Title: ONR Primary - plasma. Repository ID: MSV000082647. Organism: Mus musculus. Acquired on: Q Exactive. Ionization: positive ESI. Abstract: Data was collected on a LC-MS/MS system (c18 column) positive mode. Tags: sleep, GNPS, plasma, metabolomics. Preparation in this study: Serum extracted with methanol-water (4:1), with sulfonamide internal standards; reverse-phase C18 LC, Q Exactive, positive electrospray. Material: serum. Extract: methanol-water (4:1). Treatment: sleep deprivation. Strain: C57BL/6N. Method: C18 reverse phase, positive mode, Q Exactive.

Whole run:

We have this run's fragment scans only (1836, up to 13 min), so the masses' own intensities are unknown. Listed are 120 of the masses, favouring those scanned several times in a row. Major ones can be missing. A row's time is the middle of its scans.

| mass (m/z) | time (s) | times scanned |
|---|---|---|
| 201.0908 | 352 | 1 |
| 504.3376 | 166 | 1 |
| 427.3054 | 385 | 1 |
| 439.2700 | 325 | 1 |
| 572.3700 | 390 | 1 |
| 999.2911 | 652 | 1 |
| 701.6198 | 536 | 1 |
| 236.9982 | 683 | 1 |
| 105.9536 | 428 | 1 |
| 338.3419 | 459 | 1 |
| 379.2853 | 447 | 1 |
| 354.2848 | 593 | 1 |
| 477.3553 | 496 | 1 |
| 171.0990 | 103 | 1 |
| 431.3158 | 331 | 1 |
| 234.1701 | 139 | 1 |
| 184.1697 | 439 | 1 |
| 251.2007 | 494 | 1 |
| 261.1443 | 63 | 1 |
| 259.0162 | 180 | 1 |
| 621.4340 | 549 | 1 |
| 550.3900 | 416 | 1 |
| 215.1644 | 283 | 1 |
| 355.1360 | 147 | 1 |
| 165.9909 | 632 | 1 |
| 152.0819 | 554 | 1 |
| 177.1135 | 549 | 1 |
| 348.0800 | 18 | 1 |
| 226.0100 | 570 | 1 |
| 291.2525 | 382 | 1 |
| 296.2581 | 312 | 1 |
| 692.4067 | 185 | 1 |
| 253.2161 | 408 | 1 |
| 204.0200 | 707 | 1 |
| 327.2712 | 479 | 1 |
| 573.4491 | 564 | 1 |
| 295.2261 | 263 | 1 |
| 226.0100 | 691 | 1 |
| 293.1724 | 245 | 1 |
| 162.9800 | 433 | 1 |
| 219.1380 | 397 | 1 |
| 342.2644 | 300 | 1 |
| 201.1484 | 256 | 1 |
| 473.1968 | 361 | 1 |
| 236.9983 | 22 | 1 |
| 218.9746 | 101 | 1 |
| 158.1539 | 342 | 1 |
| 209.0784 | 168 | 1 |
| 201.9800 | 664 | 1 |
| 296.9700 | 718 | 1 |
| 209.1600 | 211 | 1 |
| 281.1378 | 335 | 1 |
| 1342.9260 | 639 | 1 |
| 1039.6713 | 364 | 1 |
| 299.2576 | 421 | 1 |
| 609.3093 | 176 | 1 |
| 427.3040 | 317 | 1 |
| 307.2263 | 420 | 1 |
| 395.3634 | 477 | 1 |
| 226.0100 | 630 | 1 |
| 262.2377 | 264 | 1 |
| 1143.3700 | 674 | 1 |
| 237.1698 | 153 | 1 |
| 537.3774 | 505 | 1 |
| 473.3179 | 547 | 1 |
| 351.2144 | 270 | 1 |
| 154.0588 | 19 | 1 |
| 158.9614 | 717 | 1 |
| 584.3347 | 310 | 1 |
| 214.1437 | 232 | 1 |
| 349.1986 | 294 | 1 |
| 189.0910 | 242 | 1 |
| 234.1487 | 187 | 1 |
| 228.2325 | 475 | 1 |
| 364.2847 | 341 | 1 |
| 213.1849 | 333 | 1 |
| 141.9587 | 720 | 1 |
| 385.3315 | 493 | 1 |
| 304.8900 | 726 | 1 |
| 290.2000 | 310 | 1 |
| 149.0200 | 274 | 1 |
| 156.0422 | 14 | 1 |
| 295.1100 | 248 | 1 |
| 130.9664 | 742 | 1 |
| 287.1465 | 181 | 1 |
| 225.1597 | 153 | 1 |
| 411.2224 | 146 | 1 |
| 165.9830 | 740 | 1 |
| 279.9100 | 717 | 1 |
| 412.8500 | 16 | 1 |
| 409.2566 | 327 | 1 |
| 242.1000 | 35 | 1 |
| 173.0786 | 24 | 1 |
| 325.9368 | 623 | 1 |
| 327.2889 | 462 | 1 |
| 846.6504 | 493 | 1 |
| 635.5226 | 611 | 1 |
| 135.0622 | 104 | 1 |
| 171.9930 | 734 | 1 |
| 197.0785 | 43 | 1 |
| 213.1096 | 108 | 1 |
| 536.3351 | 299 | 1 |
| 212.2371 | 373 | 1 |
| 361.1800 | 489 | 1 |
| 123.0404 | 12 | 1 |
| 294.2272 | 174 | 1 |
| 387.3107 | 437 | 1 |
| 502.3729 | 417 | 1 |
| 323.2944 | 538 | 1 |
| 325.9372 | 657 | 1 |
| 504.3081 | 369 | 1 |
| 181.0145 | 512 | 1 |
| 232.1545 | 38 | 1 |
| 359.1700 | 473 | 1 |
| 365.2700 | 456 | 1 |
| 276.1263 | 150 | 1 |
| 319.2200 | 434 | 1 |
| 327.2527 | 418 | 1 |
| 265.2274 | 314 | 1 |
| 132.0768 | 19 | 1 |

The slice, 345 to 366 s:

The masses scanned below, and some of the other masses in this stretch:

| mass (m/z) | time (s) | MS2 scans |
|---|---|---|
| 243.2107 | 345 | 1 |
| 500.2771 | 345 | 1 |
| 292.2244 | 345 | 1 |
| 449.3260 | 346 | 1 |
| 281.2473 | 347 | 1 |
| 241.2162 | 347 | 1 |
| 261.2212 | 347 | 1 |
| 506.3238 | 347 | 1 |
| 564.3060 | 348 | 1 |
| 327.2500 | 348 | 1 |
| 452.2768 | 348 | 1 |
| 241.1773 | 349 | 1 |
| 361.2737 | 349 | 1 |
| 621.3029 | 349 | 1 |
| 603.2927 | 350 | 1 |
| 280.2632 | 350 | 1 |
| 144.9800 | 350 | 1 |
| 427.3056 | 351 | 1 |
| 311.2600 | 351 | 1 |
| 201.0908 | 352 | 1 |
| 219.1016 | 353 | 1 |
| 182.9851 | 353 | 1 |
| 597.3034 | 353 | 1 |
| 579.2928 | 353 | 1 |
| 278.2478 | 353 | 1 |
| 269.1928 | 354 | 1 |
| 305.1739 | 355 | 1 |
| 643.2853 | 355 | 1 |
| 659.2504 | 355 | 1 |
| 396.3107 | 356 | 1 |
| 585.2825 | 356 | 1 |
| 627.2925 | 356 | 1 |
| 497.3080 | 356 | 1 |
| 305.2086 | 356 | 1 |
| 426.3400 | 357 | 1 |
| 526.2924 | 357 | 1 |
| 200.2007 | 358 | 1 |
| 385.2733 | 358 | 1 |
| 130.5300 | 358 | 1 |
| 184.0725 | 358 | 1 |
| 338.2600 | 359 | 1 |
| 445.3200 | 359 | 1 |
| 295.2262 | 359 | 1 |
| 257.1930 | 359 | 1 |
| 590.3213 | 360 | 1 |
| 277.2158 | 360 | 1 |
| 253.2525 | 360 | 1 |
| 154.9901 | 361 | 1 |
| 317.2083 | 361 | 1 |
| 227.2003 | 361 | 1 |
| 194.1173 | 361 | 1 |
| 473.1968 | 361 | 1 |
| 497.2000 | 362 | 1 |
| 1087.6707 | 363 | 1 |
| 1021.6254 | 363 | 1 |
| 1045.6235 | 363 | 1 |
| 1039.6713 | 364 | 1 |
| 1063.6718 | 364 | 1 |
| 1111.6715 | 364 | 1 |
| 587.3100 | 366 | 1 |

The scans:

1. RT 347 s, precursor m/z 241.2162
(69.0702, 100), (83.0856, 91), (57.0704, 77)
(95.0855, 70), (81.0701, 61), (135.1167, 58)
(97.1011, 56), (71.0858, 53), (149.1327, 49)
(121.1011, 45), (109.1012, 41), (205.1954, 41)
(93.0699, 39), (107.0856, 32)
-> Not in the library, but it fragments like FA 14:1 offset by +14.0157 = +CH2. That gives C15H28O2 ([M+H]+). Reads as one more CH2 (methylated form or homolog).
Peak formulas, by exact mass: 205.1954: C15H25+ (2 H2O lost) | 121.1011: C9H13+ | 109.1012: C8H13+ | 107.0856: C8H11+ | 97.1011: C7H13+ | 95.0855: C7H11+ | 93.0699: C7H9+ | 83.0856: C6H11+ | 81.0701: C6H9+ | 71.0858: C5H11+ | 69.0702: C5H9+ | 57.0704: C4H9+

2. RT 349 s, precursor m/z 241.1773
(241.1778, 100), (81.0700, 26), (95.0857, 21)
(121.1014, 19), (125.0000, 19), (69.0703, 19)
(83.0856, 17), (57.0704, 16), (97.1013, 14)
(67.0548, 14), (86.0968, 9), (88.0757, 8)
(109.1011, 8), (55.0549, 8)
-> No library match. Formula: undetermined. Small ions: 57.0704 C4H9+.

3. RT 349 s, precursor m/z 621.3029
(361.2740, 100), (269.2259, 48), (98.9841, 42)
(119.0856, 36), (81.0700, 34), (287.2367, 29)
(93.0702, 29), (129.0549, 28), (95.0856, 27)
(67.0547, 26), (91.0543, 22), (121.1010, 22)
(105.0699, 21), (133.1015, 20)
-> A weak lead: LPI 20:4, C29H49O12P, [M+H]+.
Peak formulas, by exact mass: 361.2740: C23H37O3+ | 287.2367: C20H31O+ | 269.2259: C20H29+ | 133.1015: C10H13+ | 129.0549: C6H9O3+ | 121.1010: C9H13+ | 119.0856: C9H11+ | 105.0699: C8H9+ | 98.9841: H4O4P+ | 95.0856: C7H11+ | 93.0702: C7H9+ | 91.0543: C7H7+ | 81.0700: C6H9+ | 67.0547: C5H7+

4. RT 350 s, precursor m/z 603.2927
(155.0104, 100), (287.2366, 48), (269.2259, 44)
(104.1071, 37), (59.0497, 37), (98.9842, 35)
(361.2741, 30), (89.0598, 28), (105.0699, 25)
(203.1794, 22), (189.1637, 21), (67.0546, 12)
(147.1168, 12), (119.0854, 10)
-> Elutes with scan 3, and together they fit one molecule, C29H49O12P, as [M+H]+ there and [M+H-H2O]+ here. The ion is then C29H48O11P+.
Peak formulas, by exact mass: 361.2741: C23H37O3+ | 287.2366: C20H31O+ | 269.2259: C20H29+ | 203.1794: C15H23+ | 189.1637: C14H21+ | 155.0104: C3H8O5P+ | 147.1168: C11H15+ | 119.0854: C9H11+ | 105.0699: C8H9+ | 98.9842: H4O4P+ | 89.0598: C4H9O2+ | 67.0546: C5H7+ | 59.0497: C3H7O+

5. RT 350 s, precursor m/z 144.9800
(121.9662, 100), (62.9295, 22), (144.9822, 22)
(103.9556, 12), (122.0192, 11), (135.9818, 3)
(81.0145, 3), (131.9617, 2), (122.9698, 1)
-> Reads as inorganic or metal-containing ion. A better scan would help confirm this.

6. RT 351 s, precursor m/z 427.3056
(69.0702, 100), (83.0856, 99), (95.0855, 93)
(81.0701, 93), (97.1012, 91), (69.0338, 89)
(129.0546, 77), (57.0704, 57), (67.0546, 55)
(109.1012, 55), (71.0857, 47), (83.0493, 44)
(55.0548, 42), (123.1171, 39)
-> Ion formula probably C24H43O6+.
Peak formulas, by exact mass: 129.0546: C6H9O3+ | 123.1171: C9H15+ | 109.1012: C8H13+ | 97.1012: C7H13+ | 95.0855: C7H11+ | 83.0856: C6H11+ | 83.0493: C5H7O+ | 81.0701: C6H9+ | 71.0857: C5H11+ | 69.0702: C5H9+ | 69.0338: C4H5O+ | 67.0546: C5H7+ | 57.0704: C4H9+ | 55.0548: C4H7+

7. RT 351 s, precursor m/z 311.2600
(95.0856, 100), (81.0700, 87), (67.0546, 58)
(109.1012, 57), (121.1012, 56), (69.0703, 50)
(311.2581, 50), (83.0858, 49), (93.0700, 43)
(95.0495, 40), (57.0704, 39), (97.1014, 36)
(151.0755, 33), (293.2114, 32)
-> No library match. Formula: undetermined. Small ions: 121.1012 C9H13+, 109.1012 C8H13+, 97.1014 C7H13+, 95.0856 C7H11+, 95.0495 C6H7O+, 93.0700 C7H9+, 83.0858 C6H11+, 81.0700 C6H9+, 69.0703 C5H9+, 67.0546 C5H7+, 57.0704 C4H9+.

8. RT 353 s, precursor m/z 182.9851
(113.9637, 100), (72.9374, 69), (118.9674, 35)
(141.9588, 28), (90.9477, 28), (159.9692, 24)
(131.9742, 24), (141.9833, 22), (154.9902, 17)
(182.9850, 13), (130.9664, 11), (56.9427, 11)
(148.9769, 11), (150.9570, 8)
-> Reads as inorganic or metal-containing ion.

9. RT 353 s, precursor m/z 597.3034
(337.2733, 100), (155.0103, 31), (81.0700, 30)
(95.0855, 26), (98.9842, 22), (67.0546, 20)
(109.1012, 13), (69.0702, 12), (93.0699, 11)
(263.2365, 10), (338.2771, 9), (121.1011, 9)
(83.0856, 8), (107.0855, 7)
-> A weak lead: LPI 18:2, C27H49O12P, [M+H]+.
Peak formulas, by exact mass: 337.2733: C21H37O3+ | 263.2365: C18H31O+ | 155.0103: C3H8O5P+ | 121.1011: C9H13+ | 109.1012: C8H13+ | 107.0855: C8H11+ | 98.9842: H4O4P+ | 95.0855: C7H11+ | 93.0699: C7H9+ | 83.0856: C6H11+ | 81.0700: C6H9+ | 69.0702: C5H9+ | 67.0546: C5H7+

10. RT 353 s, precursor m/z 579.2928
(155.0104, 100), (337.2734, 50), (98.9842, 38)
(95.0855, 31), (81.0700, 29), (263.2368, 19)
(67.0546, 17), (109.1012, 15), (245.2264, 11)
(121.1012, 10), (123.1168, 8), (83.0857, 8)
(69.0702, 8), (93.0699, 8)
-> Elutes with scan 9, and together they fit one molecule, C27H49O12P, as [M+H]+ there and [M+H-H2O]+ here. That would make the ion C27H48O11P+.
Peak formulas, by exact mass: 337.2734: C21H37O3+ | 263.2368: C18H31O+ | 245.2264: C18H29+ | 155.0104: C3H8O5P+ | 123.1168: C9H15+ | 121.1012: C9H13+ | 109.1012: C8H13+ | 98.9842: H4O4P+ | 95.0855: C7H11+ | 93.0699: C7H9+ | 83.0857: C6H11+ | 81.0700: C6H9+ | 69.0702: C5H9+ | 67.0546: C5H7+

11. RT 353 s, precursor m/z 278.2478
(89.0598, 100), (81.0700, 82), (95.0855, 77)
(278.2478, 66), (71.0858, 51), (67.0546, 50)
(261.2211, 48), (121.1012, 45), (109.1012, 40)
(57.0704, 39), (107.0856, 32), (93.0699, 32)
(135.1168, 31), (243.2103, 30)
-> Composition C18H32NO+; not identified further.
Peak formulas, by exact mass: 278.2478: C18H32NO+ precursor | 261.2211: C18H29O+ (NH3 lost) | 243.2103: C18H27+ (H2O + NH3 lost) | 135.1168: C10H15+ | 121.1012: C9H13+ | 109.1012: C8H13+ | 107.0856: C8H11+ | 95.0855: C7H11+ | 93.0699: C7H9+ | 81.0700: C6H9+ | 71.0858: C5H11+ | 67.0546: C5H7+ | 57.0704: C4H9+

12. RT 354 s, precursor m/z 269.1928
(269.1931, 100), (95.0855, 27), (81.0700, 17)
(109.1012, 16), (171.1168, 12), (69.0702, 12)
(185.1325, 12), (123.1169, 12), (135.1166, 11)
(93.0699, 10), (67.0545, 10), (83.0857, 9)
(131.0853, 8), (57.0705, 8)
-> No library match. Candidate ion formulas, none certain: C16H29OS+, score 0.19. Small ions: 135.1166 C10H15+, 123.1169 C9H15+, 109.1012 C8H13+, 95.0855 C7H11+, 93.0699 C7H9+, 83.0857 C6H11+, 81.0700 C6H9+, 69.0702 C5H9+, 67.0545 C5H7+, 57.0705 C4H9+.

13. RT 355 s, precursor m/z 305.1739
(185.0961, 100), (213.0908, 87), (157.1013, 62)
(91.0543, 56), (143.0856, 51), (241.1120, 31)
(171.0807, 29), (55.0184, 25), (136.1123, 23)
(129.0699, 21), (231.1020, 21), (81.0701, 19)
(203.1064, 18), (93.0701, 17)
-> Ion formula probably C18H25O4+.
Peak formulas, by exact mass: 231.1020: C14H15O3+ (C4H10O lost) | 203.1064: C13H15O2+ | 185.0961: C13H13O+ | 171.0807: C12H11O+ | 157.1013: C12H13+ | 143.0856: C11H11+ | 129.0699: C10H9+ | 93.0701: C7H9+ | 91.0543: C7H7+ | 81.0701: C6H9+ | 55.0184: C3H3O+

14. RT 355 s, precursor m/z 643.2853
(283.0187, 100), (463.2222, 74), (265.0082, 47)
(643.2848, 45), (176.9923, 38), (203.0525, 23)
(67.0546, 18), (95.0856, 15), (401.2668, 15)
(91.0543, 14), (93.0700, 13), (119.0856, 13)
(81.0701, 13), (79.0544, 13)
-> A weak lead: LPI 20:4, C29H49O12P, [M+Na]+.
Peak formulas, by exact mass: 643.2848: C29H49NaO12P+ precursor | 463.2222: C23H37NaO6P+ | 283.0187: C6H13NaO9P+ | 265.0082: C6H11NaO8P+ | 203.0525: C6H12NaO6+ | 176.9923: C3H7NaO5P+ | 119.0856: C9H11+ | 95.0856: C7H11+ | 93.0700: C7H9+ | 91.0543: C7H7+ | 81.0701: C6H9+ | 79.0544: C6H7+ | 67.0546: C5H7+

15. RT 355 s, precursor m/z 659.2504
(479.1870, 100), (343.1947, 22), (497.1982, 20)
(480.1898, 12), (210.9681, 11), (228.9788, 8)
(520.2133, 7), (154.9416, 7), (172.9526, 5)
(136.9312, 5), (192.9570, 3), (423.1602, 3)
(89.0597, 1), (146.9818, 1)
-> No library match. Formula: undetermined. Neutral losses: C6H10O5 to 497.1982, C6H12O6 to 479.1870.

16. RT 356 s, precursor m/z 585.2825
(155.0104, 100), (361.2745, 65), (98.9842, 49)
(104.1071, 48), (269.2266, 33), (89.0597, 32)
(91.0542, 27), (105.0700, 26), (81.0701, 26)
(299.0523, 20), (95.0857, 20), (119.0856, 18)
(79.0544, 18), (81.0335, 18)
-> A weak lead: LPI 20:4, C29H49O12P, [M+H-2H2O]+.
Peak formulas, by exact mass: 361.2745: C23H37O3+ | 299.0523: C9H16O9P+ | 269.2266: C20H29+ | 155.0104: C3H8O5P+ | 119.0856: C9H11+ | 105.0700: C8H9+ | 98.9842: H4O4P+ | 95.0857: C7H11+ | 91.0542: C7H7+ | 89.0597: C4H9O2+ | 81.0701: C6H9+ | 81.0335: C5H5O+ | 79.0544: C6H7+

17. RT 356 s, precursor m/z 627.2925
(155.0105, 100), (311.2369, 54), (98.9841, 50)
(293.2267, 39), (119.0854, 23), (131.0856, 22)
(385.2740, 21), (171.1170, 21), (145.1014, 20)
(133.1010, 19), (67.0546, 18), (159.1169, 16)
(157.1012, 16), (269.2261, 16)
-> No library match. Formula: undetermined. Small ions: 171.1170 C13H15+, 159.1169 C12H15+, 157.1012 C12H13+, 145.1014 C11H13+, 133.1010 C10H13+, 131.0856 C10H11+, 119.0854 C9H11+, 67.0546 C5H7+.

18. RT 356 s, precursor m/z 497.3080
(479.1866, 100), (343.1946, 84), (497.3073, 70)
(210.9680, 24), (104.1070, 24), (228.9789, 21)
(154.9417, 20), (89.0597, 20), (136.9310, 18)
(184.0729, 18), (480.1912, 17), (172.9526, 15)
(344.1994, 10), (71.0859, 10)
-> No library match. Formula: undetermined. Small ions: 104.1070 C5H14NO+, 89.0597 C4H9O2+, 71.0859 C5H11+. Possible markers: 104.1070 (choline), 89.0597 (polyethylene glycol unit).

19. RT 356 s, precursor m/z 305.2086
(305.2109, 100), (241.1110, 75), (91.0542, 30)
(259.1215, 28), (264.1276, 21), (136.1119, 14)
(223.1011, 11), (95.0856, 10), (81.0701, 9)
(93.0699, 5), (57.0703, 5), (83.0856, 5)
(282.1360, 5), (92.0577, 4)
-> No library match. Formula: undetermined. Small ions: 95.0856 C7H11+, 93.0699 C7H9+, 91.0542 C7H7+, 83.0856 C6H11+, 81.0701 C6H9+, 57.0703 C4H9+. Possible markers: 91.0542 (benzyl or tropylium).

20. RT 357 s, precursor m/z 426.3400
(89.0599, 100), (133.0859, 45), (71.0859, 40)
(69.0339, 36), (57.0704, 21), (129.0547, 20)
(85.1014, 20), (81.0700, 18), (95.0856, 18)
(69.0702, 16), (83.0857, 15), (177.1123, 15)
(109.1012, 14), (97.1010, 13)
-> [M+NH4]+ of C21H44O7; a weak lead is CCCCCCCCCOCCOCCOCCOCCOCCOCCO or something close to it. Likely class: Organooxygen compounds.
Chance of each structure for C21H44O7 [M+NH4]+: 0.41 CCCCCCCCCOCCOCCOCCOCCOCCOCCO | 0.03 CCC(C)CCCCCOCCOCCOCCOCCOCCOCCO (in silico) | 0.56 other
Peak formulas, by exact mass: 177.1123: C8H17O4+ | 133.0859: C6H13O3+ | 129.0547: C6H9O3+ | 109.1012: C8H13+ | 97.1010: C7H13+ | 95.0856: C7H11+ | 89.0599: C4H9O2+ | 85.1014: C6H13+ | 83.0857: C6H11+ | 81.0700: C6H9+ | 71.0859: C5H11+ | 69.0702: C5H9+ | 69.0339: C4H5O+ | 57.0704: C4H9+

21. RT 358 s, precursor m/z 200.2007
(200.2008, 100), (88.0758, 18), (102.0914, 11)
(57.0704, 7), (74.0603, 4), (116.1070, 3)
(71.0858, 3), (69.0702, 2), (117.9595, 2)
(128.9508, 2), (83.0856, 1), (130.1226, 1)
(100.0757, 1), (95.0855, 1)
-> Likely Dodecanamide, CCCCCCCCCCCC(N)=O or a close isomer (C12H25NO, [M+H]+). Likely class: Fatty Acyls.
Peak formulas, by exact mass: 200.2008: C12H26NO+ precursor | 130.1226: C7H16NO+ (C5H10 lost) | 116.1070: C6H14NO+ (C6H12 lost) | 102.0914: C5H12NO+ (C7H14 lost) | 100.0757: C5H10NO+ | 95.0855: C7H11+ | 88.0758: C4H10NO+ | 83.0856: C6H11+ | 74.0603: C3H8NO+ | 71.0858: C5H11+ | 69.0702: C5H9+ | 57.0704: C4H9+

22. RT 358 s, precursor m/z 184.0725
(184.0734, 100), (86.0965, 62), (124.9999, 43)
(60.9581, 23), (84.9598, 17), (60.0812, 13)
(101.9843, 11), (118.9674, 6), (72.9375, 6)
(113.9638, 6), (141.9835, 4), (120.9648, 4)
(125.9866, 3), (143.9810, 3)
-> [M]+ of C5H15NO4P, probably Phosphocholine, C[N+](C)(C)CCOP(=O)([O-])O.
Chance of each structure for C5H14NO4P [M]+: 0.84 Phosphocholine, C[N+](C)(C)CCOP(=O)([O-])O | 0.16 other
Peak formulas, by exact mass: 184.0734: C5H15NO4P+ precursor | 124.9999: C2H6O4P+ (C3H9N lost) | 86.0965: C5H12N+ (H3PO4 lost) | 60.0812: C3H10N+ protonated trimethylamine

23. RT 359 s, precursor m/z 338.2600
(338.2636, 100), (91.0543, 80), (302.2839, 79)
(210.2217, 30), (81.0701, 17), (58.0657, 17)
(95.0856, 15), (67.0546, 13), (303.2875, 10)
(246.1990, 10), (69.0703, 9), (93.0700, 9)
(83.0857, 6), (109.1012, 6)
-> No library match. Formula: undetermined. Neutral losses: HCl to 302.2839. Small ions: 109.1012 C8H13+, 95.0856 C7H11+, 93.0700 C7H9+, 91.0543 C7H7+, 83.0857 C6H11+, 81.0701 C6H9+, 69.0703 C5H9+, 67.0546 C5H7+, 58.0657 C3H8N+. Possible markers: 91.0543 (benzyl or tropylium).

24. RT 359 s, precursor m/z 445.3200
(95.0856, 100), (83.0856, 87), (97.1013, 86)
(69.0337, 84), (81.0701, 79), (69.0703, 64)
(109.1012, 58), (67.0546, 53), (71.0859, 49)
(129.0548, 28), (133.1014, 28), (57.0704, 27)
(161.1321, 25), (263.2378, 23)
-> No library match. Candidate ion formulas, none certain: C30H41N2O+, score 0.14. Small ions: 161.1321 C12H17+, 133.1014 C10H13+, 129.0548 C6H9O3+, 109.1012 C8H13+, 97.1013 C7H13+, 95.0856 C7H11+, 83.0856 C6H11+, 81.0701 C6H9+, 71.0859 C5H11+, 69.0703 C5H9+, 69.0337 C4H5O+, 67.0546 C5H7+, 57.0704 C4H9+.

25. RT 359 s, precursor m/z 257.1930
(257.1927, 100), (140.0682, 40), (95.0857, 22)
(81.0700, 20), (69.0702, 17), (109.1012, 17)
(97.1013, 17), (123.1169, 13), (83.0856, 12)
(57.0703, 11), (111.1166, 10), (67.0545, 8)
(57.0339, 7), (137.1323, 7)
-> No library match. Formula: undetermined. Small ions: 137.1323 C10H17+, 123.1169 C9H15+, 111.1166 C8H15+, 109.1012 C8H13+, 97.1013 C7H13+, 95.0857 C7H11+, 83.0856 C6H11+, 81.0700 C6H9+, 69.0702 C5H9+, 67.0545 C5H7+, 57.0703 C4H9+, 57.0339 C3H5O+.

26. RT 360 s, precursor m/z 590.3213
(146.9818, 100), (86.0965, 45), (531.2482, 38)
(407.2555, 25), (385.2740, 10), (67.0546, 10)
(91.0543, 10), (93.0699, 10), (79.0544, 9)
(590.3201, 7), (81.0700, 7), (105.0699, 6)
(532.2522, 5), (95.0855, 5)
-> A weak lead: LPC 22:6, C30H50NO7P, [M+Na]+.
Peak formulas, by exact mass: 590.3201: C30H50NNaO7P+ precursor | 531.2482: C27H41NaO7P+ (C3H9N lost) | 385.2740: C25H37O3+ | 146.9818: C2H5NaO4P+ | 105.0699: C8H9+ | 95.0855: C7H11+ | 93.0699: C7H9+ | 91.0543: C7H7+ | 86.0965: C5H12N+ | 81.0700: C6H9+ | 79.0544: C6H7+ | 67.0546: C5H7+

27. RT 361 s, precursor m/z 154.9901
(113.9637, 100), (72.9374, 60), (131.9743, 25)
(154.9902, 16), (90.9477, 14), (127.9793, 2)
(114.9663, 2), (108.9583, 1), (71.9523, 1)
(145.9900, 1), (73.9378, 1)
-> Reads as inorganic or metal-containing ion.

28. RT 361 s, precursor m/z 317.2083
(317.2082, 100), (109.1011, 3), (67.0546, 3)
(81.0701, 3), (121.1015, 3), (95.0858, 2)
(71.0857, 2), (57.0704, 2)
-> Ion C18H30NaO3+, likely [M+Na]+ of C18H30O3; structure open. This ion alone may not settle the call.
Peak formulas, by exact mass: 317.2082: C18H30NaO3+ precursor | 121.1015: C9H13+ | 109.1011: C8H13+ | 95.0858: C7H11+ | 81.0701: C6H9+ | 71.0857: C5H11+ | 67.0546: C5H7+ | 57.0704: C4H9+

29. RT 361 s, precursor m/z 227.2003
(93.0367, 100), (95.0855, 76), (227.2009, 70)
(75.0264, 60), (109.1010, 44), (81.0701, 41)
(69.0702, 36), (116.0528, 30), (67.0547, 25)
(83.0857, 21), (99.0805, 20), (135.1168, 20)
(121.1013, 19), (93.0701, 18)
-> Ion C14H27O2+, likely [M+H]+ of C14H26O2; structure open.
Peak formulas, by exact mass: 227.2009: C14H27O2+ precursor | 121.1013: C9H13+ | 109.1010: C8H13+ | 99.0805: C6H11O+ | 95.0855: C7H11+ | 93.0701: C7H9+ | 83.0857: C6H11+ | 81.0701: C6H9+ | 69.0702: C5H9+ | 67.0547: C5H7+

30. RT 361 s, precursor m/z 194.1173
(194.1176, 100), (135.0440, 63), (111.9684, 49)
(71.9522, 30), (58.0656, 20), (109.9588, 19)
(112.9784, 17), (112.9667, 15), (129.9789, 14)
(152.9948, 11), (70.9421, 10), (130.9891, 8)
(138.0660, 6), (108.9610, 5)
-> Ion C11H16NO2+, likely [M]+ of C11H16NO2; structure open.

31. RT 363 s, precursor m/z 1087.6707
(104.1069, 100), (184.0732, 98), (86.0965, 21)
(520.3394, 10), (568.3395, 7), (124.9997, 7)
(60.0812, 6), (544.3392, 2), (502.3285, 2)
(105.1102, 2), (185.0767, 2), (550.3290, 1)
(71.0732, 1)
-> Ion formula probably C56H101N2O14P2+.
Peak formulas, by exact mass: 184.0732: C5H15NO4P+ | 124.9997: C2H6O4P+ | 104.1069: C5H14NO+ | 86.0965: C5H12N+ | 60.0812: C3H10N+

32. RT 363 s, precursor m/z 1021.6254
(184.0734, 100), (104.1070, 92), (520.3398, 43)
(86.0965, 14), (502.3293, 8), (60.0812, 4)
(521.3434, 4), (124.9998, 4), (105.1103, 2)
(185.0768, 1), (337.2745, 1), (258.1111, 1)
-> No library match. Formula: undetermined. Small ions: 104.1070 C5H14NO+, 86.0965 C5H12N+. Possible markers: 104.1070 (choline).

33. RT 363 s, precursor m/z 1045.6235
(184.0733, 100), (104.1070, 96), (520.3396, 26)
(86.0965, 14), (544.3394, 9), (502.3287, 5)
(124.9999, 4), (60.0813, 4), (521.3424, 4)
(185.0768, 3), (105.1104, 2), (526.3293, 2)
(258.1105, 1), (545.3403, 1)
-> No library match. Formula: undetermined. Small ions: 104.1070 C5H14NO+, 86.0965 C5H12N+. Possible markers: 104.1070 (choline).

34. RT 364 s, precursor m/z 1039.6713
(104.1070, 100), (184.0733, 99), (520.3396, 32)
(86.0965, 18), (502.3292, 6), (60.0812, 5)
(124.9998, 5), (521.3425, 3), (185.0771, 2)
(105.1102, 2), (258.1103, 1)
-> Ion formula probably C52H101N2O14P2+. Likely class: Glycerophospholipids.
Peak formulas, by exact mass: 502.3292: C26H49NO6P+ | 184.0733: C5H15NO4P+ | 124.9998: C2H6O4P+ | 104.1070: C5H14NO+ | 86.0965: C5H12N+ | 60.0812: C3H10N+

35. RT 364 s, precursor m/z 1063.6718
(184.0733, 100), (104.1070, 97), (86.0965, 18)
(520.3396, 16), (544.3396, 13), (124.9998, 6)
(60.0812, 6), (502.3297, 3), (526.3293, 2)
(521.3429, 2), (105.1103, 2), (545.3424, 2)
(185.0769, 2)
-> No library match. Formula: undetermined. Small ions: 104.1070 C5H14NO+, 86.0965 C5H12N+, 60.0812 C3H10N+. Possible markers: 104.1070 (choline).

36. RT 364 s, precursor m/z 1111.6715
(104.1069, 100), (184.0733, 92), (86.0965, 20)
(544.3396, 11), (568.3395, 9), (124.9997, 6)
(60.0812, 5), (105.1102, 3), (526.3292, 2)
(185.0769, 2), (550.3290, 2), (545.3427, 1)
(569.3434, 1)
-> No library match. Formula: undetermined. Small ions: 104.1069 C5H14NO+, 86.0965 C5H12N+. Possible markers: 104.1069 (choline).

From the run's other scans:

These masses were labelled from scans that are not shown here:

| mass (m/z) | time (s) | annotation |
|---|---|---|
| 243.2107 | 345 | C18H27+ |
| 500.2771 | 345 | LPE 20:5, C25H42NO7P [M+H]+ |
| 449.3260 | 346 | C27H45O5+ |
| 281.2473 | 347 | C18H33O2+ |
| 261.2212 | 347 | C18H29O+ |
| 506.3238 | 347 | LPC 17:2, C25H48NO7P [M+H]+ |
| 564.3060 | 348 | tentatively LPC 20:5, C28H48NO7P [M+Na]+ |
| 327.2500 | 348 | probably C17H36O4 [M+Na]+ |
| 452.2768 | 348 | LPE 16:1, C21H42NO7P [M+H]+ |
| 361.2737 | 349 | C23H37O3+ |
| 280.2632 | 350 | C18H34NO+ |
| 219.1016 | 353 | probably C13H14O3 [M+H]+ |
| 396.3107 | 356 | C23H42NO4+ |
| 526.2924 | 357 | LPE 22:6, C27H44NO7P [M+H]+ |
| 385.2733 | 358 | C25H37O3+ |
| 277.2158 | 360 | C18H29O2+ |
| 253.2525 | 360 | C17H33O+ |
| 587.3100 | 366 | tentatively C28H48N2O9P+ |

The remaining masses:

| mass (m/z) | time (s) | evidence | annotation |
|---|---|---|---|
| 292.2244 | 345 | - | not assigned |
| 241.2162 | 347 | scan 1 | probably C15H28O2 [M+H]+ |
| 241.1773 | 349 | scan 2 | not assigned |
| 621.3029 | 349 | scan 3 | tentatively LPI 20:4, C29H49O12P [M+H]+ |
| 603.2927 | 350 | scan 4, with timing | probably [M+H-H2O]+ of the molecule that gives 621.3029 (tentatively LPI 20:4) |
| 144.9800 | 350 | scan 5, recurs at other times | probably an inorganic or metal-containing ion (perhaps background, or a peak's tail) |
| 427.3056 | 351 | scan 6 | tentatively C24H43O6+ |
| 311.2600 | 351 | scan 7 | not assigned |
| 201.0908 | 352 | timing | probably [M+H-H2O]+ of the molecule that gives 219.1016 (C13H14O3) |
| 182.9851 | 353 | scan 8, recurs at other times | probably an inorganic or metal-containing ion (perhaps background, or a peak's tail) |
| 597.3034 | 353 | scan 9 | tentatively LPI 18:2, C27H49O12P [M+H]+ |
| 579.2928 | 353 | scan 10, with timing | probably [M+H-H2O]+ of the molecule that gives 597.3034 (tentatively LPI 18:2) |
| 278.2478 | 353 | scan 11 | C18H32NO+ |
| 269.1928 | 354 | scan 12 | not assigned |
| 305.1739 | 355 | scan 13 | tentatively C18H25O4+ |
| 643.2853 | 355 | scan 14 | tentatively LPI 20:4, C29H49O12P [M+Na]+ |
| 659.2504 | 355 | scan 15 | not assigned |
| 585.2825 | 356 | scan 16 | tentatively LPI 20:4, C29H49O12P [M+H-2H2O]+ |
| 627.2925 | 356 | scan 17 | not assigned |
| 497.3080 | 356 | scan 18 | not assigned |
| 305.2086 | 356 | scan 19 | not assigned |
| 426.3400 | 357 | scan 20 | tentatively CCCCCCCCCOCCOCCOCCOCCOCCOCCO or an isomer, C21H44O7 [M+NH4]+, usually a lab contaminant |
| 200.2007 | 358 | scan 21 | likely Dodecanamide or an isomer, C12H25NO [M+H]+, usually a lab contaminant |
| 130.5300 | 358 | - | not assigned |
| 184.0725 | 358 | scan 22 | likely Phosphocholine, C5H15NO4P [M]+ |
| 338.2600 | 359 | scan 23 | not assigned |
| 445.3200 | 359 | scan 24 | not assigned |
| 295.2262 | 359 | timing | probably [M+H]+ of the molecule that gives 317.2083 (C18H30O3) |
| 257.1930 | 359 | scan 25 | not assigned |
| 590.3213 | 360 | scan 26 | tentatively LPC 22:6, C30H50NO7P [M+Na]+ |
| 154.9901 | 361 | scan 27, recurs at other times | probably an inorganic or metal-containing ion (perhaps background, or a peak's tail) |
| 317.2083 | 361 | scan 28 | probably C18H30O3 [M+Na]+ |
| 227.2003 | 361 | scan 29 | probably C14H26O2 [M+H]+ |
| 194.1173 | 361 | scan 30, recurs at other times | probably C11H16NO2 [M]+ (perhaps background, or a peak's tail) |
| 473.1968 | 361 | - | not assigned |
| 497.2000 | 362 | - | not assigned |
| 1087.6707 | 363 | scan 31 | tentatively C56H101N2O14P2+ |
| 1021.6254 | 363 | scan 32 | not assigned |
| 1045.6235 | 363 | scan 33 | not assigned |
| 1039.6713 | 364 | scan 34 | tentatively C52H101N2O14P2+ |
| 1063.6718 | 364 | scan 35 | not assigned |
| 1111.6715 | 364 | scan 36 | not assigned |

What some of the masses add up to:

- At 349 s, 2 masses probably come from one molecule, tentatively LPI 20:4 (C29H49O12P): 621.3029 [M+H]+ and 603.2927 [M+H-H2O]+.
- At 353 s, 2 masses probably come from one molecule, C13H14O3: 219.1016 [M+H]+ and 201.0908 [M+H-H2O]+.
- At 353 s, 2 masses probably come from one molecule, tentatively LPI 18:2 (C27H49O12P): 597.3034 [M+H]+ and 579.2928 [M+H-H2O]+.
- At 361 s, 2 masses probably come from one molecule, C18H30O3: 317.2083 [M+Na]+ and 295.2262 [M+H]+.